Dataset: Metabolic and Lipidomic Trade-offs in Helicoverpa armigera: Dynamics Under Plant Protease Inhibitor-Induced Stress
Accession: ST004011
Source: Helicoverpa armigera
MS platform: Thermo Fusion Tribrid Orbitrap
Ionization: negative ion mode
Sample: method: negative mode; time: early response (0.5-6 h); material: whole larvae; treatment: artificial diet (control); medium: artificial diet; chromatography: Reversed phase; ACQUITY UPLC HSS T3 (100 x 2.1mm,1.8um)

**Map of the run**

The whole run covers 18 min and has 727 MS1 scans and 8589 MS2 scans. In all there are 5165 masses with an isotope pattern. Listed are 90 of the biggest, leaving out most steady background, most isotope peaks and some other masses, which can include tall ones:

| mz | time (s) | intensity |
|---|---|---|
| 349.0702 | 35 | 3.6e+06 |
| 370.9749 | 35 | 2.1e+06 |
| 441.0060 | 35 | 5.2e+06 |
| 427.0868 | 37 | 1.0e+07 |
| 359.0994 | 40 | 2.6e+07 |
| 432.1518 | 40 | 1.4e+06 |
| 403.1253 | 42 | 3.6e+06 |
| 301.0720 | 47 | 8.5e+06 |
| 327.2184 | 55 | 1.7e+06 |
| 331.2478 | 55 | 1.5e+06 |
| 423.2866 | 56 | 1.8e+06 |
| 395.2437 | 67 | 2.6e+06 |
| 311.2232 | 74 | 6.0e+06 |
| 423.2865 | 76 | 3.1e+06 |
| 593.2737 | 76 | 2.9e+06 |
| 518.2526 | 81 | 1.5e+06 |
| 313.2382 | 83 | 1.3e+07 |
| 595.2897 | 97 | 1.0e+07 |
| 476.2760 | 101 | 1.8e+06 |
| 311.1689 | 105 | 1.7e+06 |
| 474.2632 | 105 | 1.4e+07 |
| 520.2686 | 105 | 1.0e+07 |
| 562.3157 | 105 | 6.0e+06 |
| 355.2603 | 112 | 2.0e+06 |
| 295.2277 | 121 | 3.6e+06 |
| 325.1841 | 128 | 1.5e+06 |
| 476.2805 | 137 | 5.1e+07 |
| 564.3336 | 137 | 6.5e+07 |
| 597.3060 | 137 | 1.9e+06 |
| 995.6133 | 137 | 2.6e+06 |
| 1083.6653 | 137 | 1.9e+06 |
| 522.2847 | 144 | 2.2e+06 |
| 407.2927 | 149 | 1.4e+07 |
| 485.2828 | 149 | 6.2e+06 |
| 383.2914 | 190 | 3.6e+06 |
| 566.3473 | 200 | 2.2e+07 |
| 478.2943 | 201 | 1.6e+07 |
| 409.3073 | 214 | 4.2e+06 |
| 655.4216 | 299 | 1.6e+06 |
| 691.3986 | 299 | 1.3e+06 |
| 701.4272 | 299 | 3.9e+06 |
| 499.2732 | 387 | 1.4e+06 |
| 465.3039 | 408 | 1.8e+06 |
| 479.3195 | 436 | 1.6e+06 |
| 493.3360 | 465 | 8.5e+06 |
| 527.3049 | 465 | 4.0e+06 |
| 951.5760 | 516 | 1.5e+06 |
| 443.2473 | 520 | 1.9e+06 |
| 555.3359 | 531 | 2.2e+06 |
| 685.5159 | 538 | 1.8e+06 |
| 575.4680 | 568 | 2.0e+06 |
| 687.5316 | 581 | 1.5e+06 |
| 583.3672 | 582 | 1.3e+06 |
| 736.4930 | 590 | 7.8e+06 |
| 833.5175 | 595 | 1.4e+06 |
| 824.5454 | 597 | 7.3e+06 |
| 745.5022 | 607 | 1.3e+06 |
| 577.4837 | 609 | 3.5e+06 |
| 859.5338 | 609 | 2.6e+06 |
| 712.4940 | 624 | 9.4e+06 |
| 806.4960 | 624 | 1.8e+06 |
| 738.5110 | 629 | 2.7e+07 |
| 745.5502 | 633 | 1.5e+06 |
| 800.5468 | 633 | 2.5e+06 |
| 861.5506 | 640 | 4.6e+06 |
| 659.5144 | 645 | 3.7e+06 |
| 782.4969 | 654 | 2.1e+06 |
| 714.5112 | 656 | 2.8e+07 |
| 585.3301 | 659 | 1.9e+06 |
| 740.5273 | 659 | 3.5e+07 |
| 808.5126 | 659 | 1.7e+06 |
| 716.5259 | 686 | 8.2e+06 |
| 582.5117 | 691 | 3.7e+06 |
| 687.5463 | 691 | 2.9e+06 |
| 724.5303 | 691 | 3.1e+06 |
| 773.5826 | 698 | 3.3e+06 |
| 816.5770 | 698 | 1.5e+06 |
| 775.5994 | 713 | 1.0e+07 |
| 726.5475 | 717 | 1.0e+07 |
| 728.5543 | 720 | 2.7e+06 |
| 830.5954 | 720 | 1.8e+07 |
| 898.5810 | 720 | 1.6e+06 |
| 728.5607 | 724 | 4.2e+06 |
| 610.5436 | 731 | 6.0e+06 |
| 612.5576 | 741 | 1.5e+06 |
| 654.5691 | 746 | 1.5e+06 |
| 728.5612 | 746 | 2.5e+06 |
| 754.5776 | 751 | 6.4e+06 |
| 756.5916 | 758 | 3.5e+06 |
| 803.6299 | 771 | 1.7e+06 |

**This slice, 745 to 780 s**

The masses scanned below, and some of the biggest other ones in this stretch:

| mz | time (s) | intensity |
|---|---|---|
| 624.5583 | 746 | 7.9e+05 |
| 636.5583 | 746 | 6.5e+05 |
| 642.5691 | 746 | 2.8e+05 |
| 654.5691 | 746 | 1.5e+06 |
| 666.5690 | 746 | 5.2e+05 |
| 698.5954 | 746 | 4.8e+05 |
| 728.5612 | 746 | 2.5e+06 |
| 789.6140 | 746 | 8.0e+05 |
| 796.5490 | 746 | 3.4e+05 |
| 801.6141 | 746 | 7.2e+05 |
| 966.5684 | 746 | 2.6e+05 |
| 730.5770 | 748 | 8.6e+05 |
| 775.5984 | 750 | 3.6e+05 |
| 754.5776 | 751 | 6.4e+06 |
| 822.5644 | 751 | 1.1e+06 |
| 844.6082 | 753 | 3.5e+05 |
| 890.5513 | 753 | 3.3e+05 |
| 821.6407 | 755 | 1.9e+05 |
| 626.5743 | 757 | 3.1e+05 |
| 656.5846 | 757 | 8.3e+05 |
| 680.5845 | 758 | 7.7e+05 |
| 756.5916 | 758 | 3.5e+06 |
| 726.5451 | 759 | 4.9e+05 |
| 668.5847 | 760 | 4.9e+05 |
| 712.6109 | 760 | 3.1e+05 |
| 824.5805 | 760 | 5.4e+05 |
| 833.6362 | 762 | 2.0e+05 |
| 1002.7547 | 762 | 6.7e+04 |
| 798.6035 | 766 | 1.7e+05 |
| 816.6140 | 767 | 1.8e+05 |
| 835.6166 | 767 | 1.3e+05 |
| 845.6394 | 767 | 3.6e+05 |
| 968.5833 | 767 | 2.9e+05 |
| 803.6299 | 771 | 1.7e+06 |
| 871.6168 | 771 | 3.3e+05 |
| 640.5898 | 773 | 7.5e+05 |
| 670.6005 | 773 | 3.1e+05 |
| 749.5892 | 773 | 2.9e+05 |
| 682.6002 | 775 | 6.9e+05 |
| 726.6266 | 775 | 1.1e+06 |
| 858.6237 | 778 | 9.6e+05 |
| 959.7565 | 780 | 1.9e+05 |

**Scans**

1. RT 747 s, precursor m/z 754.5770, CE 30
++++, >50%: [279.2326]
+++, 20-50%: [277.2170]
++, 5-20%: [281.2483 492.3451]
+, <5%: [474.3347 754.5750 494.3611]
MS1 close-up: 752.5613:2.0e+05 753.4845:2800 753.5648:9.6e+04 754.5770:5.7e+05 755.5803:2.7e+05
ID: Composition C43H81NO7P-; not identified further.
Peak assignments:
- 754.5750: precursor
- 492.3451: C25H51NO6P-
- 281.2483: C18H33O2-
- 279.2326: C18H31O2-
- 277.2170: C18H29O2-

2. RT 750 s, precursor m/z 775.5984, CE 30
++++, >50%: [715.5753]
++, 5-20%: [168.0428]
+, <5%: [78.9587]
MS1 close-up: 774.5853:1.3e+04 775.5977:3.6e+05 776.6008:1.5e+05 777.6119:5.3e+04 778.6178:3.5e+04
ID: Lipid SM 36:1;O2 (C41H83N2O6P, [M+HCOO]-); chains and positions are not fixed.
Peak assignments:
- 715.5753: C40H80N2O6P- (loss of C2H4O2)
- 168.0428: C4H11NO4P-

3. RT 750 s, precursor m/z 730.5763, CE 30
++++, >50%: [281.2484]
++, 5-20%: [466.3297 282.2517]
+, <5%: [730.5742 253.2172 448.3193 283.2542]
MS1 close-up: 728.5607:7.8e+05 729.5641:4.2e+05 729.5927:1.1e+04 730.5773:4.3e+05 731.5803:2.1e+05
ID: Likely formula C41H82NO7P ([M-H]-, ion C41H81NO7P-). Class: Glycerophospholipids.
Peak assignments:
- 730.5742: precursor
- 466.3297: C23H49NO6P-
- 281.2484: C18H33O2-
- 253.2172: C16H29O2-

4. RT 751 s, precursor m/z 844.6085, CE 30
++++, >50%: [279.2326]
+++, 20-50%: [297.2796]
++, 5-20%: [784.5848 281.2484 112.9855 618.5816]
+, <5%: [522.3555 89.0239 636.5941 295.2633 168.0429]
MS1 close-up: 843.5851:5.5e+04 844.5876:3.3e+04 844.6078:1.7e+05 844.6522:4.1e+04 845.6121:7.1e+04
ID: Lipid: PC 18:2_19:0 (C45H86NO8P, [M+HCOO]-). Double-bond positions are not determined.
Peak assignments:
- 784.5848: C44H83NO8P- (loss of C2H4O2)
- 618.5816: C40H76NO3-
- 522.3555: C26H53NO7P-
- 297.2796: C19H37O2-
- 281.2484: C18H33O2-
- 279.2326: C18H31O2-

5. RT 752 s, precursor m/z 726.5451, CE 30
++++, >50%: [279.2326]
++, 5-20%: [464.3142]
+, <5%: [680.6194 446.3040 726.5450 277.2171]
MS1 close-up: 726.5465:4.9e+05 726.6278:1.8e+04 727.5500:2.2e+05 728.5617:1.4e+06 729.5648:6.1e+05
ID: Likely formula C41H78NO7P ([M-H]-, ion C41H77NO7P-). Class: Glycerophospholipids.
Peak assignments:
- 726.5450: precursor
- 464.3142: C23H47NO6P-
- 279.2326: C18H31O2-

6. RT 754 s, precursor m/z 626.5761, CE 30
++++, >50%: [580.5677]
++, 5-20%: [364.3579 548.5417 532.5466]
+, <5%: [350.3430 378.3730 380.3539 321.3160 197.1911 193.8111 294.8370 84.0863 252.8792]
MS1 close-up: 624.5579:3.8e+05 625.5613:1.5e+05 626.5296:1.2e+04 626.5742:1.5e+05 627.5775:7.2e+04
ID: Composition C38H76NO5-; not identified further. Class: Sphingolipids.
Peak assignments:
- 580.5677: C37H74NO3- (loss of CH2O2)
- 548.5417: C36H70NO2- (loss of C2H6O3)
- 532.5466: C36H70NO- (loss of C2H6O4)
- 378.3730: C25H48NO-
- 364.3579: C24H46NO-
- 350.3430: C23H44NO-

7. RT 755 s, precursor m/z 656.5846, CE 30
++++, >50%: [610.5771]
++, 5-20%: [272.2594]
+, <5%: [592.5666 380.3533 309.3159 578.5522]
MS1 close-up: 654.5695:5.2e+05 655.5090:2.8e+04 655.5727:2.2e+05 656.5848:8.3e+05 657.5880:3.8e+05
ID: Composition C39H78NO6-; not identified further.
Peak assignments:
- 610.5771: C38H76NO4- (loss of CH2O2)
- 272.2594: C16H34NO2-

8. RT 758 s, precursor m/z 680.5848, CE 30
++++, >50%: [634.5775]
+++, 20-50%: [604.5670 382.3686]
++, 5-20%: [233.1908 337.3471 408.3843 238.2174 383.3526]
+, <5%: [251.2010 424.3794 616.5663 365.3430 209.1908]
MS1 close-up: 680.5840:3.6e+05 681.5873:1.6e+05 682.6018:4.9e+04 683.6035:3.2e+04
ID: Composition C41H78NO6-; not identified further. Class: Fatty Acyls.
Peak assignments:
- 634.5775: C40H76NO4- (loss of CH2O2)
- 604.5670: C39H74NO3- (loss of C2H4O3)
- 408.3843: C26H50NO2-
- 383.3526: C24H47O3-
- 382.3686: C24H48NO2-
- 337.3471: C23H45O-
- 251.2010: C16H27O2-
- 238.2174: C15H28NO-
- 233.1908: C16H25O-

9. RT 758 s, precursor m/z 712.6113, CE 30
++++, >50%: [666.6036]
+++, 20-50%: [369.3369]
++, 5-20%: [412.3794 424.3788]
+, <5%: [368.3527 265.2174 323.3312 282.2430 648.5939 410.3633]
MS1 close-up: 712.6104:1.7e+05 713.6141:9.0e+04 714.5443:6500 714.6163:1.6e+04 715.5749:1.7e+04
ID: Composition C42H82NO7-; not identified further. Class: Sphingolipids.
Peak assignments:
- 666.6036: C41H80NO5- (loss of CH2O2)
- 424.3788: C26H50NO3-
- 412.3794: C25H50NO3-
- 369.3369: C23H45O3-

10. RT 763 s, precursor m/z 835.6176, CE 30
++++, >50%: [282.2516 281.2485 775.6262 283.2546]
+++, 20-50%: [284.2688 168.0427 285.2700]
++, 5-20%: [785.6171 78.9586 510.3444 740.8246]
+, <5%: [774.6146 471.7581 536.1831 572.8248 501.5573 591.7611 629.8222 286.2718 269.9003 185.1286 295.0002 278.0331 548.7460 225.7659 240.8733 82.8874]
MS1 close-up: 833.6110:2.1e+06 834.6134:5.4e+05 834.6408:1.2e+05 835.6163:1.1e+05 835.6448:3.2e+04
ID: Composition C44H88N2O10P-; not identified further. Another ion of the same compound would help confirm this.

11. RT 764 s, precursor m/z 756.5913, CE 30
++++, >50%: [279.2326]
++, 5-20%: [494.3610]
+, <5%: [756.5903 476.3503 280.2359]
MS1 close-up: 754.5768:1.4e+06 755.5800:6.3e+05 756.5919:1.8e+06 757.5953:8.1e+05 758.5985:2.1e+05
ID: Likely formula C43H84NO7P ([M-H]-, ion C43H83NO7P-). Class: Glycerophospholipids.
Peak assignments:
- 756.5903: precursor
- 494.3610: C25H53NO6P-
- 279.2326: C18H31O2-

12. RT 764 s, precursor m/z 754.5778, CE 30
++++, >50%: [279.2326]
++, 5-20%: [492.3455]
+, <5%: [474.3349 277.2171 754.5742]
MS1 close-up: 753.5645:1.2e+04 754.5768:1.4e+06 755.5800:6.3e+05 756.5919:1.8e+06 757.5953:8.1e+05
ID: Lipid PE O-38:3 (C43H82NO7P, [M-H]-); chains and positions are not fixed.
Peak assignments:
- 754.5742: precursor
- 492.3455: C25H51NO6P-
- 279.2326: C18H31O2-

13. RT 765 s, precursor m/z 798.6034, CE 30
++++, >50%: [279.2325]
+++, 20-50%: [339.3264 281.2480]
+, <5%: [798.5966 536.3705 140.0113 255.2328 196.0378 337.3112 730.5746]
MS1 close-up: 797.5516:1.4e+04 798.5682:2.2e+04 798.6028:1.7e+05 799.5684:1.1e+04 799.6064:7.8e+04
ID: Fragments are those of a phosphatidylethanolamine. Mass fits PE 18:2_22:0, C45H86NO8P, as [M-H]-.
Peak assignments:
- 798.5966: precursor
- 339.3264: C22H43O2-
- 281.2480: C18H33O2-
- 279.2325: C18H31O2-

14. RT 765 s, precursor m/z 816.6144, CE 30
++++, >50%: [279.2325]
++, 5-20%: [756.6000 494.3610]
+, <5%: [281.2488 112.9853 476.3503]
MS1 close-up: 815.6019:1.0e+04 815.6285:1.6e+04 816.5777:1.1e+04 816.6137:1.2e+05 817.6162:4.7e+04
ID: Likely formula C44H86NO7P ([M+HCOO]-, ion C45H87NO9P-). Class: Glycerophospholipids.
Peak assignments:
- 494.3610: C25H53NO6P-
- 279.2325: C18H31O2-

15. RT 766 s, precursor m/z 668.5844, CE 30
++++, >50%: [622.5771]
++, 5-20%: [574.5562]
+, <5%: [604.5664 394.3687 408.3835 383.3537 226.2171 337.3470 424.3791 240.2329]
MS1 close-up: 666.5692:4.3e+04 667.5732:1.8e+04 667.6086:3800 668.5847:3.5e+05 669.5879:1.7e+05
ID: Composition C40H78NO6-; not identified further.
Peak assignments:
- 622.5771: C39H76NO4- (loss of CH2O2)
- 604.5664: C39H74NO3- (loss of CH2O2 + H2O)
- 574.5562: C38H72NO2- (loss of C2H6O4)
- 394.3687: C25H48NO2-

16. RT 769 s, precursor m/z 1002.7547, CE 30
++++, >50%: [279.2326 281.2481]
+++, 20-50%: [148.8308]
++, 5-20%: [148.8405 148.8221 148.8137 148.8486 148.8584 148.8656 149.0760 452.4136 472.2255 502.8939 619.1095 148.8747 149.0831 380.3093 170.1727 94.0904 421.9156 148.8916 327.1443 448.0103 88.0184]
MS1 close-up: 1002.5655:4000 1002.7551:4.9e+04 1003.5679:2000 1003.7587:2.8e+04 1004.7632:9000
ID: Tentatively CCCCCC=CCC=CCCCCCCCC(=O)NCCOP(=O)(O)OCC(COC(=O)CCCCC=CCCCCCCCCCCC)OC(=O)CCCCCCCC=CC=CCCCCCC or a related isomer (C59H106NO9P, [M-H]-). Class: Glycerophospholipids.
Peak assignments:
- 281.2481: C18H33O2-
- 279.2326: C18H31O2-

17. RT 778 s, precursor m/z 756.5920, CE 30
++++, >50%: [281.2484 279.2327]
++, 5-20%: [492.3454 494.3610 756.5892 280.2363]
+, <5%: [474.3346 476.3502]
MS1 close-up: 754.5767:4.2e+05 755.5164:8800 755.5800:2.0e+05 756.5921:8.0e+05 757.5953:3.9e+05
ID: Composition C43H83NO7P-; not identified further. Class: Glycerophospholipids.
Peak assignments:
- 756.5892: precursor
- 494.3610: C25H53NO6P-
- 492.3454: C25H51NO6P-
- 281.2484: C18H33O2-
- 279.2327: C18H31O2-

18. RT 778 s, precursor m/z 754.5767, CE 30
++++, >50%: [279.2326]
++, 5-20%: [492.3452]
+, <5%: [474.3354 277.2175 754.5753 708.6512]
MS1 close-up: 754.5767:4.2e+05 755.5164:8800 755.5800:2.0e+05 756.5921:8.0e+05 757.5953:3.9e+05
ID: Lipid PE O-38:3 (C43H82NO7P, [M-H]-); chains and positions are not fixed.
Peak assignments:
- 754.5753: precursor
- 492.3452: C25H51NO6P-
- 279.2326: C18H31O2-

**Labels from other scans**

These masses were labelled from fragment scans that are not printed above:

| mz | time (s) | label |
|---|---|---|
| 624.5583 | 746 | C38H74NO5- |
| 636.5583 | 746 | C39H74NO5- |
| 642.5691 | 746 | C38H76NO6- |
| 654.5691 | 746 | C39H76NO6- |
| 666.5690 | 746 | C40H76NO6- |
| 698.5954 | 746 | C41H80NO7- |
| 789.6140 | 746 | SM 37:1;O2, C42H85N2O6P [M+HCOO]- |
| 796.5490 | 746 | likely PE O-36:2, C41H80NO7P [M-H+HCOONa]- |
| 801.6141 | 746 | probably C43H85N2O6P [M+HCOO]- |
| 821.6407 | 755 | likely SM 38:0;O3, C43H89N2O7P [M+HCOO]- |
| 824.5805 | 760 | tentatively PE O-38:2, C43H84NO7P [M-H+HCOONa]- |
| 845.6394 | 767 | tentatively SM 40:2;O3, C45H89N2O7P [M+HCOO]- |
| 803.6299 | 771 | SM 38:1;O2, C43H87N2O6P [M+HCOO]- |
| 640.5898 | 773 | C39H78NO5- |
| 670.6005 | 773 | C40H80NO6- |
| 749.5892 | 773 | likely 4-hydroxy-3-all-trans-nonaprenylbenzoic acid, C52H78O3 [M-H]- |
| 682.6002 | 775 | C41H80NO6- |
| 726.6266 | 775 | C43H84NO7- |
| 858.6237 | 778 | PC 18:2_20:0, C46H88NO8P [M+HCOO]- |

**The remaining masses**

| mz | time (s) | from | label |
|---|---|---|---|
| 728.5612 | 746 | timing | probably [M-H]- of the molecule that gives 796.5490 (likely PE O-36:2) |
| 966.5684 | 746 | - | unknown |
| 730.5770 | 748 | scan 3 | probably C41H82NO7P [M-H]- |
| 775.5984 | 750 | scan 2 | SM 36:1;O2, C41H83N2O6P [M+HCOO]- |
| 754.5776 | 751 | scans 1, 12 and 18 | PE O-38:3, C43H82NO7P [M-H]- |
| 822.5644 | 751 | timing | probably [M-H+HCOONa]- of the molecule that gives 754.5776 (PE O-38:3) |
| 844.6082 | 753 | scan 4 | PC 18:2_19:0, C45H86NO8P [M+HCOO]- |
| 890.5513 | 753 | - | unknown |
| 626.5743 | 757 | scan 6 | C38H76NO5- |
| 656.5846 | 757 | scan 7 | C39H78NO6- |
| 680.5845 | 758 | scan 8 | C41H78NO6- |
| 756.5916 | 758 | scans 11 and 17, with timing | probably [M-H]- of the molecule that gives 824.5805 (tentatively PE O-38:2) |
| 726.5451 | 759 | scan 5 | probably C41H78NO7P [M-H]- |
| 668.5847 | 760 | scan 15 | C40H78NO6- |
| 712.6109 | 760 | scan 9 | C42H82NO7- |
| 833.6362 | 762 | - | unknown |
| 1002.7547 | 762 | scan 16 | tentatively CCCCCC=CCC=CCCCCCCCC(=O)NCCOP(=O)(O)OCC(COC(=O)CCCCC=CCCCCCCCCCCC)OC(=O)CCCCCCCC=CC=CCCCCCC or an isomer, C59H106NO9P [M-H]- |
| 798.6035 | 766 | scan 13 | PE 18:2_22:0, C45H86NO8P [M-H]- |
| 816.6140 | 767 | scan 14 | probably C44H86NO7P [M+HCOO]- |
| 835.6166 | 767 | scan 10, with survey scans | probably an isotope peak of 832.6085, and not the ion that its scan alone suggests |
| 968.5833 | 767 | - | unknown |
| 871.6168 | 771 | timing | probably [M+HCOO+HCOONa]- of the molecule that gives 803.6299 (SM 38:1;O2) |
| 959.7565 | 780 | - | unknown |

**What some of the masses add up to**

- At 746 s, 2 masses probably come from one molecule, likely PE O-36:2 (C41H80NO7P): 796.5490 [M-H+HCOONa]- and 728.5612 [M-H]-.
- At 751 s, 2 masses probably come from one molecule, PE O-38:3 (C43H82NO7P): 754.5776 [M-H]- and 822.5644 [M-H+HCOONa]-.
- At 760 s, 2 masses probably come from one molecule, tentatively PE O-38:2 (C43H84NO7P): 824.5805 [M-H+HCOONa]- and 756.5916 [M-H]-.
- At 771 s, 2 masses probably come from one molecule, SM 38:1;O2 (C43H87N2O6P): 803.6299 [M+HCOO]- and 871.6168 [M+HCOO+HCOONa]-.